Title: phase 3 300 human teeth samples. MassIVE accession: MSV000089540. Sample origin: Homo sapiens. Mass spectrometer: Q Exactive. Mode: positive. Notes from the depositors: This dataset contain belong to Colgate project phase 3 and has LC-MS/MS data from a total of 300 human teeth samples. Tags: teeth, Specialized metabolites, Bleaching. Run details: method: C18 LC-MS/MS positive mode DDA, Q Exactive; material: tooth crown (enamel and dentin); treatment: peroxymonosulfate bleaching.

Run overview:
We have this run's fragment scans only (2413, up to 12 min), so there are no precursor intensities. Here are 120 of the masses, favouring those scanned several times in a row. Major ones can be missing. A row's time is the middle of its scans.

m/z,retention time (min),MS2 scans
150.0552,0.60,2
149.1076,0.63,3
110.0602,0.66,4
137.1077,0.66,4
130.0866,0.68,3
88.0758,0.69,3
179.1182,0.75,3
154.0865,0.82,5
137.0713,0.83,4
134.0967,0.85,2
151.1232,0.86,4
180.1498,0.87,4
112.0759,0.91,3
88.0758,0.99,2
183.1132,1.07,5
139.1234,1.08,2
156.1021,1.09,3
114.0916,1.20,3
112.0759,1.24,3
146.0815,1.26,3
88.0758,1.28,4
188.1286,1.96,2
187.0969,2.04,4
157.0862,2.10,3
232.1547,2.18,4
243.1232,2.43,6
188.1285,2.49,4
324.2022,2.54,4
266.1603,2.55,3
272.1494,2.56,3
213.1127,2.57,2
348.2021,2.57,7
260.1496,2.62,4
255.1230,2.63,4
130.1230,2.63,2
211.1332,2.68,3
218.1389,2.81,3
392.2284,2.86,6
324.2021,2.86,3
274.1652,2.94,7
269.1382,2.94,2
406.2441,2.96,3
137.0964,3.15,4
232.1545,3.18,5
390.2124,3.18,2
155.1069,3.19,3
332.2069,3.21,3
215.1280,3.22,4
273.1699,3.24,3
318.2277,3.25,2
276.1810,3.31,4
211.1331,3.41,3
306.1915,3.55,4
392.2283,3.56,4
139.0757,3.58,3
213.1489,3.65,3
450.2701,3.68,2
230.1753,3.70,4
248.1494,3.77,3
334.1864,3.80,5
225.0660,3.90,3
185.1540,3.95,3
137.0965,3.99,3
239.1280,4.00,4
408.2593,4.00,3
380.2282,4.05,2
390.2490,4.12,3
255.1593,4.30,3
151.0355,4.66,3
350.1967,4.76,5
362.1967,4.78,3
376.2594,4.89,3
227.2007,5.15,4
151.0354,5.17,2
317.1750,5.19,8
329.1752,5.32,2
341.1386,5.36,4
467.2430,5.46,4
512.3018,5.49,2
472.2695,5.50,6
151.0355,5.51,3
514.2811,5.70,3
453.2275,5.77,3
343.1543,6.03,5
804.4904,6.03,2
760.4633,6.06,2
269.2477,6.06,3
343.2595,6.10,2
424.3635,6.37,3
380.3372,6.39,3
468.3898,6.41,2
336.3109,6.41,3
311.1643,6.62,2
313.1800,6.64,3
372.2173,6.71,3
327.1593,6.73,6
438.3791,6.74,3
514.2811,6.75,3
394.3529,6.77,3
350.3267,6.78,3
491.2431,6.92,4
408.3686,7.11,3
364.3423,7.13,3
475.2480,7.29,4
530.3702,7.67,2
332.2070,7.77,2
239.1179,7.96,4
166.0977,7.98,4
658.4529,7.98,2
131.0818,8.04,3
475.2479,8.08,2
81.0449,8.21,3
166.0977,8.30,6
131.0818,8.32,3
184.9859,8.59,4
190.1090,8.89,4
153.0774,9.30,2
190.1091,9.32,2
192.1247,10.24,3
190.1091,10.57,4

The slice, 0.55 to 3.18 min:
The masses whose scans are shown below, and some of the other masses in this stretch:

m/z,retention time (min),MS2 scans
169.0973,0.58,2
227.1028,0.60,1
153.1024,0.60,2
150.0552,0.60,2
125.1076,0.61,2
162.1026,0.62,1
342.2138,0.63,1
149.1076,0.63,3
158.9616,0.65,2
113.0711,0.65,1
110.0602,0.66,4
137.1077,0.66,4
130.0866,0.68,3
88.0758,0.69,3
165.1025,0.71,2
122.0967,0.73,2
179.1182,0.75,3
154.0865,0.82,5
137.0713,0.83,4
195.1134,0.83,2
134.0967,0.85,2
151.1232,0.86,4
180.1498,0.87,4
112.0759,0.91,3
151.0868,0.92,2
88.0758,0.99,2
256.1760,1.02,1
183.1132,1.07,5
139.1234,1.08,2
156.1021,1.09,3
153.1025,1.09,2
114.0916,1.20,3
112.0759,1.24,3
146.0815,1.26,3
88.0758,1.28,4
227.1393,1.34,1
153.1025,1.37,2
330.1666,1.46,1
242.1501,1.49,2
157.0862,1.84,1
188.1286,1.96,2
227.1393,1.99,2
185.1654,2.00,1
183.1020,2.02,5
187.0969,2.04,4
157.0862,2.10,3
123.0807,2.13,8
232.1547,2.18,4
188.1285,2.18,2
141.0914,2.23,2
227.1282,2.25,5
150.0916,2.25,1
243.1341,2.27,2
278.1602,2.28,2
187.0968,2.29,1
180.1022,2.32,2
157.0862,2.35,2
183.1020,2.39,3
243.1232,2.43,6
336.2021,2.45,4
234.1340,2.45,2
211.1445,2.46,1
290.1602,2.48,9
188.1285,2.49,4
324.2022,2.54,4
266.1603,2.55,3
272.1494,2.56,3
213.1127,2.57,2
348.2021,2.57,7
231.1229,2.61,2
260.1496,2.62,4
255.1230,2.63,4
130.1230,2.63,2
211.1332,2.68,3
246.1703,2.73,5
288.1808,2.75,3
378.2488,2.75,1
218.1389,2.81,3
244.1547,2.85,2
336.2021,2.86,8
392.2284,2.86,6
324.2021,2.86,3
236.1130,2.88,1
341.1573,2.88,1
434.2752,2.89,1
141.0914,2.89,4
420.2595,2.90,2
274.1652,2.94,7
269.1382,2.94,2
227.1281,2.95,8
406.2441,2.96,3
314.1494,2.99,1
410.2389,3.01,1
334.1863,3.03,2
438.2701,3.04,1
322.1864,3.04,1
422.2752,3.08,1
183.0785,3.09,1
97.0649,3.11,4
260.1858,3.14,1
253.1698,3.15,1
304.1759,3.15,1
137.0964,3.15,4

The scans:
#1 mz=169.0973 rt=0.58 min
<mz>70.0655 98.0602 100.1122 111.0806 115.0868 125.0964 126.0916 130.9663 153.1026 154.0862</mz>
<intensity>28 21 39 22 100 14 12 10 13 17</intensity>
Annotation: The ion is C8H13N2O2+.
Fragment ions: 70.0655 C4H8N+ loss of C4H5NO2; 98.0602 C5H8NO+ loss of C3H5NO; 111.0806 C7H11O+ loss of CH2N2O; 115.0868 C5H11N2O+ loss of C3H2O; 126.0916 C7H12NO+ loss of HNCO

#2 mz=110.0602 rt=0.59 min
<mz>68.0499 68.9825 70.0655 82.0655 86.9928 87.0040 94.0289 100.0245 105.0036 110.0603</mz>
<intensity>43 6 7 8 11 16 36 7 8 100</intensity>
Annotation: The ion is C6H8NO+.
Fragment ions: 68.0499 C4H6N+ loss of C2H2O; 82.0655 C5H8N+ loss of CO; 94.0289 C5H4NO+ loss of CH4; 110.0603 C6H8NO+ precursor

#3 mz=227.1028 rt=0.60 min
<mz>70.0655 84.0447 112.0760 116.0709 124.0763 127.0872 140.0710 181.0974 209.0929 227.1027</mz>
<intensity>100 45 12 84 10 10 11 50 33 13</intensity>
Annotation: The ion is C10H15N2O4+. Likely class: Carboxylic acids and derivatives.
Fragment ions: 70.0655 C4H8N+ loss of C6H7NO4; 84.0447 C4H6NO+ loss of C6H9NO3; 112.0760 C6H10NO+ loss of C4H5NO3; 116.0709 C5H10NO2+ loss of C5H5NO2; 124.0763 C7H10NO+ loss of C3H5NO3; 127.0872 C6H11N2O+ loss of C4H4O3; 140.0710 C7H10NO2+ loss of C3H5NO2; 181.0974 C9H13N2O2+ loss of CH2O2; 209.0929 C10H13N2O3+ loss of H2O; 227.1027 C10H15N2O4+ precursor

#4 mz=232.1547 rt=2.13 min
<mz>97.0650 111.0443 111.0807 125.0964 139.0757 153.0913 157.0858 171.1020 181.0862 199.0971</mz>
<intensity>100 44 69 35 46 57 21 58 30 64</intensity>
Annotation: C11H22NO4+; most likely C11H18O4 as [M+NH4]+. No structure assigned.
Fragment ions: 97.0650 C6H9O+ loss of C5H13NO3; 111.0443 C6H7O2+; 111.0807 C7H11O+ loss of C4H11NO3; 125.0964 C8H13O+ loss of C3H9NO3; 139.0757 C8H11O2+; 153.0913 C9H13O2+; 157.0858 C8H13O3+ loss of C3H9NO; 171.1020 C9H15O3+ loss of C2H7NO

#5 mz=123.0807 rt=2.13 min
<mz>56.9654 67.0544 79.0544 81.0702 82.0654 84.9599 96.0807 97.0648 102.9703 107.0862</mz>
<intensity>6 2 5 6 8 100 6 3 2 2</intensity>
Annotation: Best ion formula, uncertain: C8H11O+. This scan alone may not settle the call. Some main peaks are unassigned, so the spectrum may be mixed.

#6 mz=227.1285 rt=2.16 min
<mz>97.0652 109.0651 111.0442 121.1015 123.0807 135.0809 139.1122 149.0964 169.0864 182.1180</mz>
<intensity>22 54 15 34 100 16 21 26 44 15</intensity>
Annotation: By mass alone: 169.0864 C9H13O3+, 149.0964 C10H13O+, 139.1122 C9H15O+, 135.0809 C9H11O+, 121.1015 C9H13+, 111.0442 C6H7O2+, 109.0651 C7H9O+, 97.0652 C6H9O+.

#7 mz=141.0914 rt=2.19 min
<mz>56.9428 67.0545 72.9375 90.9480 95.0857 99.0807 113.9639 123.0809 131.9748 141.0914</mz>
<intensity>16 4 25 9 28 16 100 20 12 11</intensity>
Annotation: C8H13O2+; most likely C8H12O2 as [M+H]+. No structure assigned. Some main peaks are unassigned, so the spectrum may be mixed.

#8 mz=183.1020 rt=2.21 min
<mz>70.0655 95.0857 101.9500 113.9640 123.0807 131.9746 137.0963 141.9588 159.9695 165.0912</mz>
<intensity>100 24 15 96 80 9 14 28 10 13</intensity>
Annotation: Neutral losses: H2O to 165.0912, CH2O2 to 137.0963. By mass alone: 137.0963 C9H13O+, 95.0857 C7H11+.

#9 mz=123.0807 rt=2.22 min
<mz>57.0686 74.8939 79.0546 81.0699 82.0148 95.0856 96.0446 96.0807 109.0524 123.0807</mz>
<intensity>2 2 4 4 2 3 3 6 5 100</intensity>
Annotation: Best ion formula, uncertain: C8H11O+.

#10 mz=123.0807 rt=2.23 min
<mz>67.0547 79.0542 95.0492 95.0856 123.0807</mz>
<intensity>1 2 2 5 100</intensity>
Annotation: C8H11O+; most likely C8H10O as [M+H]+. No structure assigned.
Fragment ions: 67.0547 C5H7+ loss of C3H4O; 79.0542 C6H7+ loss of C2H4O; 95.0492 C6H7O+ loss of C2H4; 95.0856 C7H11+ loss of CO

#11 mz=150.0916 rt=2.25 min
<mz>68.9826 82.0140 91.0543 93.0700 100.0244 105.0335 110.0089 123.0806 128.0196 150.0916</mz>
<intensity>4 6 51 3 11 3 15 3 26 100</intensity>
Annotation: The ion is C9H12NO+.

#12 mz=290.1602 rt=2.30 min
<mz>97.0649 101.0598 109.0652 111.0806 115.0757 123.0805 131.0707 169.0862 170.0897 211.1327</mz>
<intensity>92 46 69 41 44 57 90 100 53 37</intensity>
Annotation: C13H24NO6+; most likely C13H20O6 as [M+NH4]+. No structure assigned.
Fragment ions: 97.0649 C6H9O+ loss of C7H15NO5; 101.0598 C5H9O2+ loss of C8H15NO4; 109.0652 C7H9O+ loss of C6H15NO5; 111.0806 C7H11O+ loss of C6H13NO5; 115.0757 C6H11O2+ loss of C7H13NO4; 131.0707 C6H11O3+ loss of C7H13NO3; 169.0862 C9H13O3+ loss of C4H11NO3; 211.1327 C12H19O3+ loss of CH5NO3

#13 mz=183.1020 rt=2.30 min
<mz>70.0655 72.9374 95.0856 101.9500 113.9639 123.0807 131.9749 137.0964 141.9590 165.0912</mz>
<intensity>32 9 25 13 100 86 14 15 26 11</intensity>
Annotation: Neutral losses: H2O to 165.0912, CH2O2 to 137.0964. By mass alone: 137.0964 C9H13O+, 95.0856 C7H11+.

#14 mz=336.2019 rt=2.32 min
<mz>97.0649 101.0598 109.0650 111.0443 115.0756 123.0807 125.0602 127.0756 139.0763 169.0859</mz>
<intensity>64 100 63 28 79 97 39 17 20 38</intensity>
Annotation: C15H30NO7+; most likely C15H26O7 as [M+NH4]+. No structure assigned.
Fragment ions: 97.0649 C6H9O+; 101.0598 C5H9O2+; 109.0650 C7H9O+; 111.0443 C6H7O2+; 115.0756 C6H11O2+; 125.0602 C7H9O2+; 127.0756 C7H11O2+; 139.0763 C8H11O2+; 169.0859 C9H13O3+

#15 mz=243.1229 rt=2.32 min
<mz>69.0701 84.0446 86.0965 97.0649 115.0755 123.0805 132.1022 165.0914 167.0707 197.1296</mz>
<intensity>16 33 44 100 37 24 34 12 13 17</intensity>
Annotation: Neutral losses: C6H10O4 to 97.0649. By mass alone: 167.0707 C9H11O3+, 165.0914 C10H13O2+, 132.1022 C6H14NO2+, 115.0755 C6H11O2+, 97.0649 C6H9O+, 86.0965 C5H12N+, 84.0446 C4H6NO+, 69.0701 C5H9+. Often a marker: 86.0965 (leucine or isoleucine immonium), 84.0446 (glutamate or glutamine fragment); isomers are possible.

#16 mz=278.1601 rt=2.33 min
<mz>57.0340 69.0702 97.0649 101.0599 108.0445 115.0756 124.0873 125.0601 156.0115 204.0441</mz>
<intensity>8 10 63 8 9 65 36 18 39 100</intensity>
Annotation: Best ion formula, uncertain: C12H24NO6+.

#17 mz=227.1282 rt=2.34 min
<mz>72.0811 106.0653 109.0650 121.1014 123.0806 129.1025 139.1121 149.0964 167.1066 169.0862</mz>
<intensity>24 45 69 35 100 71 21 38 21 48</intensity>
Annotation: Neutral losses: C2H4O2 to 167.1066. By mass alone: 149.0964 C10H13O+, 139.1121 C9H15O+, 121.1014 C9H13+, 109.0650 C7H9O+, 106.0653 C7H8N+, 72.0811 C4H10N+.

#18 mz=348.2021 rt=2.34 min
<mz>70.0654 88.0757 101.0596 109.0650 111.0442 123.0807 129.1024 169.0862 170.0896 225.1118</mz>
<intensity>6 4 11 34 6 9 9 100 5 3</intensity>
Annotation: C16H30NO7+; most likely C16H26O7 as [M+NH4]+. No structure assigned.
Fragment ions: 101.0596 C5H9O2+; 109.0650 C7H9O+; 111.0442 C6H7O2+; 169.0862 C9H13O3+ loss of C7H17NO4

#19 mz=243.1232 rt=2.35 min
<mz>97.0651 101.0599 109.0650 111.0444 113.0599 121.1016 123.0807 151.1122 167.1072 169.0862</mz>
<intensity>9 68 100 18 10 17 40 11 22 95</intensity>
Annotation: C12H19O5+; most likely C12H18O5 as [M+H]+. No structure assigned.
Fragment ions: 97.0651 C6H9O+ loss of C6H10O4; 101.0599 C5H9O2+ loss of C7H10O3; 109.0650 C7H9O+ loss of C5H10O4; 111.0444 C6H7O2+ loss of C6H12O3; 113.0599 C6H9O2+ loss of C6H10O3; 121.1016 C9H13+ loss of C3H6O5; 151.1122 C10H15O+ loss of C2H4O4; 167.1072 C10H15O2+ loss of C2H4O3; 169.0862 C9H13O3+ loss of C3H6O2

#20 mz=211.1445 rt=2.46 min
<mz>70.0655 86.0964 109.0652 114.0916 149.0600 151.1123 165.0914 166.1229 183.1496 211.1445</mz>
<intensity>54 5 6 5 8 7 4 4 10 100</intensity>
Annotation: C11H18N2O2, [M+H]+: Cyclo(proline-leucine) or an isomer (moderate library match). CC(C)CC1NC(=O)C2CCCN2C1=O. (Carboxylic acids and derivatives).
Fragment ions: 70.0655 C4H8N+ loss of C7H11NO2; 86.0964 C5H12N+ loss of C6H7NO2; 114.0916 C6H12NO+ loss of C5H7NO; 166.1229 C10H16NO+ loss of CH3NO; 183.1496 C10H19N2O+ loss of CO; 211.1445 C11H19N2O2+ precursor

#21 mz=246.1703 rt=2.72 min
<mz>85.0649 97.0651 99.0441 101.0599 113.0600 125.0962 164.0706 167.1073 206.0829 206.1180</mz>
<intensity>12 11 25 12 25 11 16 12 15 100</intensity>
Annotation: C12H24NO4+; most likely C12H20O4 as [M+NH4]+. No structure assigned. Some main peaks are unassigned, so the spectrum may be mixed.

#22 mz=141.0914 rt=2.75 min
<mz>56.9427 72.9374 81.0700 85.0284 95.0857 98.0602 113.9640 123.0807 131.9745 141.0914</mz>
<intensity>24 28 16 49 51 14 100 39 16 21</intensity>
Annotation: C8H13O2+; most likely C8H12O2 as [M+H]+. No structure assigned.

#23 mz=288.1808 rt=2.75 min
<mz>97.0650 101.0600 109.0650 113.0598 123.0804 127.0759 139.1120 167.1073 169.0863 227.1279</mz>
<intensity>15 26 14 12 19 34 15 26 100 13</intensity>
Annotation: C14H26NO5+; most likely C14H22O5 as [M+NH4]+. No structure assigned.
Fragment ions: 97.0650 C6H9O+ loss of C8H17NO4; 101.0600 C5H9O2+ loss of C9H17NO3; 109.0650 C7H9O+ loss of C7H17NO4; 113.0598 C6H9O2+ loss of C8H17NO3; 127.0759 C7H11O2+ loss of C7H15NO3; 139.1120 C9H15O+ loss of C5H11NO4; 167.1073 C10H15O2+ loss of C4H11NO3; 169.0863 C9H13O3+ loss of C5H13NO2; 227.1279 C12H19O4+ loss of C2H7NO

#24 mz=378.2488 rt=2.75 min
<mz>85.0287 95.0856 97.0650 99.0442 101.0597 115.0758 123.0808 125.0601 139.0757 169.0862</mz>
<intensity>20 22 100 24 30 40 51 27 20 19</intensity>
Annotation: C18H36NO7+; most likely C18H32O7 as [M+NH4]+. No structure assigned.
Candidates for C18H32O7 [M+NH4]+, with the chance of each: CC1(C)OCC(C2OC(C)(C)OC2CC2OOC(C)(C)C(C)(C)O2)O1 5%; CC1(C)OCC(C2OC(C)(C)OC2C2OC(C)(C)OC2CCCO)O1 5%; other 90%
Fragment ions: 85.0287 C4H5O2+; 95.0856 C7H11+; 97.0650 C6H9O+; 99.0442 C5H7O2+; 101.0597 C5H9O2+; 115.0758 C6H11O2+; 125.0601 C7H9O2+; 139.0757 C8H11O2+; 169.0862 C9H13O3+

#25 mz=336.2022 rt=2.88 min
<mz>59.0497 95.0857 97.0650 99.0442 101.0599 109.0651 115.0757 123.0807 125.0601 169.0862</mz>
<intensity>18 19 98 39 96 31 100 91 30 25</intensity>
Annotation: C15H30NO7+; most likely C15H26O7 as [M+NH4]+. No structure assigned.
Fragment ions: 59.0497 C3H7O+; 95.0857 C7H11+; 97.0650 C6H9O+; 99.0442 C5H7O2+; 101.0599 C5H9O2+; 109.0651 C7H9O+; 115.0757 C6H11O2+; 125.0601 C7H9O2+; 169.0862 C9H13O3+

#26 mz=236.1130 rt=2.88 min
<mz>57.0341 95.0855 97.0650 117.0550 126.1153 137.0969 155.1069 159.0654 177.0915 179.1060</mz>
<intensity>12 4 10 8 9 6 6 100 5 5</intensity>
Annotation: The ion is C9H18NO6+.
Candidates for C9H14O6 [M+NH4]+, with the chance of each: triacetin, CC(=O)OCC(COC(C)=O)OC(C)=O 24%; other 76%
Fragment ions: 57.0341 C3H5O+ loss of C6H13NO5; 95.0855 C7H11+ loss of C2H7NO6; 97.0650 C6H9O+ loss of C3H9NO5; 117.0550 C5H9O3+ loss of C4H9NO3; 159.0654 C7H11O4+ loss of C2H7NO2

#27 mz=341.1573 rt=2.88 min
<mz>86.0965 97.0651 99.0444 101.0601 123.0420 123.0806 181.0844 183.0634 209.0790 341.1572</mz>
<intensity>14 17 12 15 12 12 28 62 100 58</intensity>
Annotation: By mass alone: 101.0601 C5H9O2+, 99.0444 C5H7O2+, 97.0651 C6H9O+, 86.0965 C5H12N+.

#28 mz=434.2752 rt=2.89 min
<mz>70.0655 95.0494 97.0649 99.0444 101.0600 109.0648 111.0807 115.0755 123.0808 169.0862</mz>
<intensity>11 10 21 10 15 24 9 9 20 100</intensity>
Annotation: C21H40NO8+; most likely C21H36O8 as [M+NH4]+. No structure assigned.
Fragment ions: 95.0494 C6H7O+; 97.0649 C6H9O+; 99.0444 C5H7O2+; 101.0600 C5H9O2+; 109.0648 C7H9O+; 111.0807 C7H11O+; 115.0755 C6H11O2+; 169.0862 C9H13O3+

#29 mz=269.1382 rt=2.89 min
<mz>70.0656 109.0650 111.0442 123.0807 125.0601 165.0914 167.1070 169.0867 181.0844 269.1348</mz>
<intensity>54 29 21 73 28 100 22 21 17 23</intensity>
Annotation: By mass alone: 169.0867 C9H13O3+, 167.1070 C10H15O2+, 165.0914 C10H13O2+, 125.0601 C7H9O2+, 111.0442 C6H7O2+, 109.0650 C7H9O+, 70.0656 C4H8N+. Often a marker: 70.0656 (proline immonium); isomers are possible.

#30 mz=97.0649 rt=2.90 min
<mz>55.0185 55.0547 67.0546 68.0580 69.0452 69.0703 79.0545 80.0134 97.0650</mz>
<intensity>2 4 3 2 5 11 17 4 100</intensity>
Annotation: C6H9O+; most likely C6H8O as [M+H]+. No structure assigned.
Candidates for C6H8O [M+H]+, with the chance of each: 2-cyclohexen-1-one, O=C1C=CCCC1 13%; 3-methyl-2-cyclopenten-1-one, CC1=CC(=O)CC1 11%; CC1=CCCC1=O 6%; other 70%
Fragment ions: 55.0185 C3H3O+ loss of C3H6; 55.0547 C4H7+ loss of C2H2O; 67.0546 C5H7+ loss of CH2O; 69.0703 C5H9+ loss of CO; 79.0545 C6H7+ loss of H2O; 97.0650 C6H9O+ precursor

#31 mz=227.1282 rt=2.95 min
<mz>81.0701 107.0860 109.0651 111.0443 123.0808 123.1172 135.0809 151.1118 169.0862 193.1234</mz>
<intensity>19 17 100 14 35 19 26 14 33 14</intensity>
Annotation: C12H19O4+; most likely C12H18O4 as [M+H]+. No structure assigned.
Fragment ions: 81.0701 C6H9+ loss of C6H10O4; 107.0860 C8H11+ loss of C4H8O4; 109.0651 C7H9O+ loss of C5H10O3; 111.0443 C6H7O2+ loss of C6H12O2; 123.1172 C9H15+ loss of C3H4O4; 135.0809 C9H11O+ loss of C3H8O3; 151.1118 C10H15O+ loss of C2H4O3; 169.0862 C9H13O3+ loss of C3H6O

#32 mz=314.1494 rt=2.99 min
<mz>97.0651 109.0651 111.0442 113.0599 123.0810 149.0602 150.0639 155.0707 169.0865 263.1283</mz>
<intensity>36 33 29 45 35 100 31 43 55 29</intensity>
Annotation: By mass alone: 169.0865 C9H13O3+, 155.0707 C8H11O3+, 113.0599 C6H9O2+, 111.0442 C6H7O2+, 109.0651 C7H9O+, 97.0651 C6H9O+.

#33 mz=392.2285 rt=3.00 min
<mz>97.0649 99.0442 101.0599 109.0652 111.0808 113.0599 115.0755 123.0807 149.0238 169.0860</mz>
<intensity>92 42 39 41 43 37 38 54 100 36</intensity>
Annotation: C18H34NO8+; most likely C18H30O8 as [M+NH4]+. No structure assigned.
Fragment ions: 97.0649 C6H9O+; 99.0442 C5H7O2+; 101.0599 C5H9O2+; 109.0652 C7H9O+; 111.0808 C7H11O+; 113.0599 C6H9O2+; 115.0755 C6H11O2+; 149.0238 C8H5O3+; 169.0860 C9H13O3+

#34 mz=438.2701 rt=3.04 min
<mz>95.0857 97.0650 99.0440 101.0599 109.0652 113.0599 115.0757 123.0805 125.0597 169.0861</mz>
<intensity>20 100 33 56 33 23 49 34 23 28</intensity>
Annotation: C20H40NO9+; most likely C20H36O9 as [M+NH4]+. No structure assigned.
Fragment ions: 95.0857 C7H11+; 97.0650 C6H9O+; 99.0440 C5H7O2+; 101.0599 C5H9O2+; 109.0652 C7H9O+; 113.0599 C6H9O2+; 115.0757 C6H11O2+; 125.0597 C7H9O2+; 169.0861 C9H13O3+

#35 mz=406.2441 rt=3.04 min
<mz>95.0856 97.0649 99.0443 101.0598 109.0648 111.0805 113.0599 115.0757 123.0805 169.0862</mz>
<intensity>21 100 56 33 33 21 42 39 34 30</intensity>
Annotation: C19H36NO8+; most likely C19H32O8 as [M+NH4]+. No structure assigned.
Fragment ions: 95.0856 C7H11+; 97.0649 C6H9O+; 99.0443 C5H7O2+; 101.0598 C5H9O2+; 109.0648 C7H9O+; 111.0805 C7H11O+; 113.0599 C6H9O2+; 115.0757 C6H11O2+; 169.0862 C9H13O3+

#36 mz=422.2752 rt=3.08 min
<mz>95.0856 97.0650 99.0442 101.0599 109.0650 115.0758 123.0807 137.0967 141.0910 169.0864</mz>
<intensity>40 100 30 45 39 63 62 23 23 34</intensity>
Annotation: C20H40NO8+; most likely C20H36O8 as [M+NH4]+. No structure assigned.
Fragment ions: 95.0856 C7H11+; 97.0650 C6H9O+; 99.0442 C5H7O2+; 101.0599 C5H9O2+; 109.0650 C7H9O+; 115.0758 C6H11O2+; 137.0967 C9H13O+; 141.0910 C8H13O2+; 169.0864 C9H13O3+

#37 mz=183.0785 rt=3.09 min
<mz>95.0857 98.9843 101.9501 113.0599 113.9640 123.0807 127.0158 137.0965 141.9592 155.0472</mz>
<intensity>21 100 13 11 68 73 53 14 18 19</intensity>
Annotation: Tentatively Triethyl phosphate, CCOP(=O)(OCC)OCC or a related isomer (C6H15O4P, [M+H]+). Some main peaks are unassigned, so the spectrum may be mixed.

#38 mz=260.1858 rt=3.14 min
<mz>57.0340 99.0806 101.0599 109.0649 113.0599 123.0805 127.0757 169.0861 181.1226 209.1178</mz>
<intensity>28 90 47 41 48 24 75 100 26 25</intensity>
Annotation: C13H26NO4+; most likely C13H22O4 as [M+NH4]+. No structure assigned.
Fragment ions: 57.0340 C3H5O+; 99.0806 C6H11O+ loss of C7H15NO3; 101.0599 C5H9O2+ loss of C8H17NO2; 109.0649 C7H9O+; 113.0599 C6H9O2+ loss of C7H17NO2; 127.0757 C7H11O2+ loss of C6H15NO2; 181.1226 C11H17O2+

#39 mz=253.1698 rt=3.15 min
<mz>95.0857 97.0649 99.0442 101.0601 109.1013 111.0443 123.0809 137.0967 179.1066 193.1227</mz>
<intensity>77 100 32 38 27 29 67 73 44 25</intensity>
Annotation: By mass alone: 95.0857 C7H11+.

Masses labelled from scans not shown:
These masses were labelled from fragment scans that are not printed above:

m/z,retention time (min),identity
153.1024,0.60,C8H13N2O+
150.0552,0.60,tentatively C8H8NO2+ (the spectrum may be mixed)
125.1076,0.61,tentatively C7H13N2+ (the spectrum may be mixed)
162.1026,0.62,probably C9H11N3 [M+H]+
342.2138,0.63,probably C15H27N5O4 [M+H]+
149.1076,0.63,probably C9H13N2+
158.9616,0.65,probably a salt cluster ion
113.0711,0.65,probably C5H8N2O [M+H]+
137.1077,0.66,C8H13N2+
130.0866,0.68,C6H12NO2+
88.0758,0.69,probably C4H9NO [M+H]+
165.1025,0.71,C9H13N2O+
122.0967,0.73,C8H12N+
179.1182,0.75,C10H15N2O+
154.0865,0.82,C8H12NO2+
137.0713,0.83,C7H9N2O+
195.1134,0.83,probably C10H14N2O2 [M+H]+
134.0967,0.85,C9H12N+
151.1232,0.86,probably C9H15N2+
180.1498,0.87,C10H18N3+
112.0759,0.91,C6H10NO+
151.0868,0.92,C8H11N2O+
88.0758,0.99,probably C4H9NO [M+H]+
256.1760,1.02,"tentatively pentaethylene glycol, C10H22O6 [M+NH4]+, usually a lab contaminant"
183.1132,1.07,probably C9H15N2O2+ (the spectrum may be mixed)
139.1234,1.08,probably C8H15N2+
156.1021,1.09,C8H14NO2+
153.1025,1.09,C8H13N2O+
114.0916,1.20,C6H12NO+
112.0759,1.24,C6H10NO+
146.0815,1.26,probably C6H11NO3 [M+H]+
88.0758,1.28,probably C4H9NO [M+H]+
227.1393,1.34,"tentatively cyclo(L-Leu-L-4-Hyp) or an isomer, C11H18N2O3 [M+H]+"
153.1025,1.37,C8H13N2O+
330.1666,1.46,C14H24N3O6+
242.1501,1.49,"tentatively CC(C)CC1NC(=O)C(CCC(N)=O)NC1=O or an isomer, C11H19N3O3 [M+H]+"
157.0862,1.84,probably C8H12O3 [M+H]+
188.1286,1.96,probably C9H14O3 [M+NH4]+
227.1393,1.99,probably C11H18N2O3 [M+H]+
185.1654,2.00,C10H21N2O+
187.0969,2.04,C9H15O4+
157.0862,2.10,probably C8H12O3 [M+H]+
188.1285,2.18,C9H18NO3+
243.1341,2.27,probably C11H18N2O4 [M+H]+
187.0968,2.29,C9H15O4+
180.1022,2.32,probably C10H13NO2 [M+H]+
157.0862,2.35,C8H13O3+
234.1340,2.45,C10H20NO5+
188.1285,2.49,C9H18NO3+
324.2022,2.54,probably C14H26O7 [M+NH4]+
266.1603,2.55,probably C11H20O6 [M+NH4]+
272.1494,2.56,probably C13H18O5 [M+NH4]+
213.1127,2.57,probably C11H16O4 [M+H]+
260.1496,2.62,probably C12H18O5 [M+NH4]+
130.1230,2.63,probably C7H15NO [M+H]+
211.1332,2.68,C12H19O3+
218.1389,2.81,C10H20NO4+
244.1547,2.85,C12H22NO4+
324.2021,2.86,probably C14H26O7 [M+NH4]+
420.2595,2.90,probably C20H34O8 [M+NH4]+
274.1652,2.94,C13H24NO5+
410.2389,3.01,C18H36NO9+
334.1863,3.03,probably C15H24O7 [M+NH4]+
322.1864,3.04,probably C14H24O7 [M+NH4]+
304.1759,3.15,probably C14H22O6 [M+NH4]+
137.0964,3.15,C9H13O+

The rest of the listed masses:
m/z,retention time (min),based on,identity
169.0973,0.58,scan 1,C8H13N2O2+
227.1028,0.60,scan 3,C10H15N2O4+
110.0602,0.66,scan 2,C6H8NO+
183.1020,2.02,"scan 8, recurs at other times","unlabelled (perhaps background, or a peak's tail)"
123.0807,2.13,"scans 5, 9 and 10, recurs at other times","probably C8H10O [M+H]+ (perhaps background, or a peak's tail)"
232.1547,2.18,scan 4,probably C11H18O4 [M+NH4]+
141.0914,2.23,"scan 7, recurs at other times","probably C8H12O2 [M+H]+ (the spectrum may be mixed) (perhaps background, or a peak's tail)"
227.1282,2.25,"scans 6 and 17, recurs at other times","unlabelled (perhaps background, or a peak's tail)"
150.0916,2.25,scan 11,probably C9H12NO+
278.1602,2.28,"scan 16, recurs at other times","tentatively C12H24NO6+ (perhaps background, or a peak's tail)"
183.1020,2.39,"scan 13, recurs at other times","unlabelled (perhaps background, or a peak's tail)"
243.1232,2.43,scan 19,probably C12H18O5 [M+H]+
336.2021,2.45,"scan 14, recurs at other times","probably C15H26O7 [M+NH4]+ (perhaps background, or a peak's tail)"
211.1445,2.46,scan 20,"tentatively Cyclo(proline-leucine) or an isomer, C11H18N2O2 [M+H]+"
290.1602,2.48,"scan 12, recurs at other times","probably C13H20O6 [M+NH4]+ (perhaps background, or a peak's tail)"
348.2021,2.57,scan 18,probably C16H26O7 [M+NH4]+
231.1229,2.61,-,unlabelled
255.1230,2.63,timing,probably [M+H]+ of the molecule that gives 272.1494 (C13H18O5)
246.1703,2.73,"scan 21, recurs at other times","probably C12H20O4 [M+NH4]+ (the spectrum may be mixed) (perhaps background, or a peak's tail)"
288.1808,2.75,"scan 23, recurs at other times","probably C14H22O5 [M+NH4]+ (perhaps background, or a peak's tail)"
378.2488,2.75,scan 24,probably C18H32O7 [M+NH4]+
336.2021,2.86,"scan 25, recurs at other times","probably C15H26O7 [M+NH4]+ (perhaps background, or a peak's tail)"
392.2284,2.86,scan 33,probably C18H30O8 [M+NH4]+
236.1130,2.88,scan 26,C9H18NO6+
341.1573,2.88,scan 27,unlabelled
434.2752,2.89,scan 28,probably C21H36O8 [M+NH4]+
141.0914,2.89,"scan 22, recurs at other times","probably C8H12O2 [M+H]+ (perhaps background, or a peak's tail)"
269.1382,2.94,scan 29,unlabelled
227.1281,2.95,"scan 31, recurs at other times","probably C12H18O4 [M+H]+ (perhaps background, or a peak's tail)"
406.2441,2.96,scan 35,probably C19H32O8 [M+NH4]+
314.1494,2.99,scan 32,unlabelled
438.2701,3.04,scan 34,probably C20H36O9 [M+NH4]+
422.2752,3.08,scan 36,probably C20H36O8 [M+NH4]+
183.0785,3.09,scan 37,"tentatively Triethyl phosphate or an isomer, C6H15O4P [M+H]+ (the spectrum may be mixed), usually a lab contaminant"
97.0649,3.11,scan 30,probably C6H8O [M+H]+
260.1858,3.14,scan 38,probably C13H22O4 [M+NH4]+
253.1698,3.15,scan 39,unlabelled

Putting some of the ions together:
- At 2.56 min, 2 masses probably come from one molecule, C13H18O5: 272.1494 [M+NH4]+ and 255.1230 [M+H]+.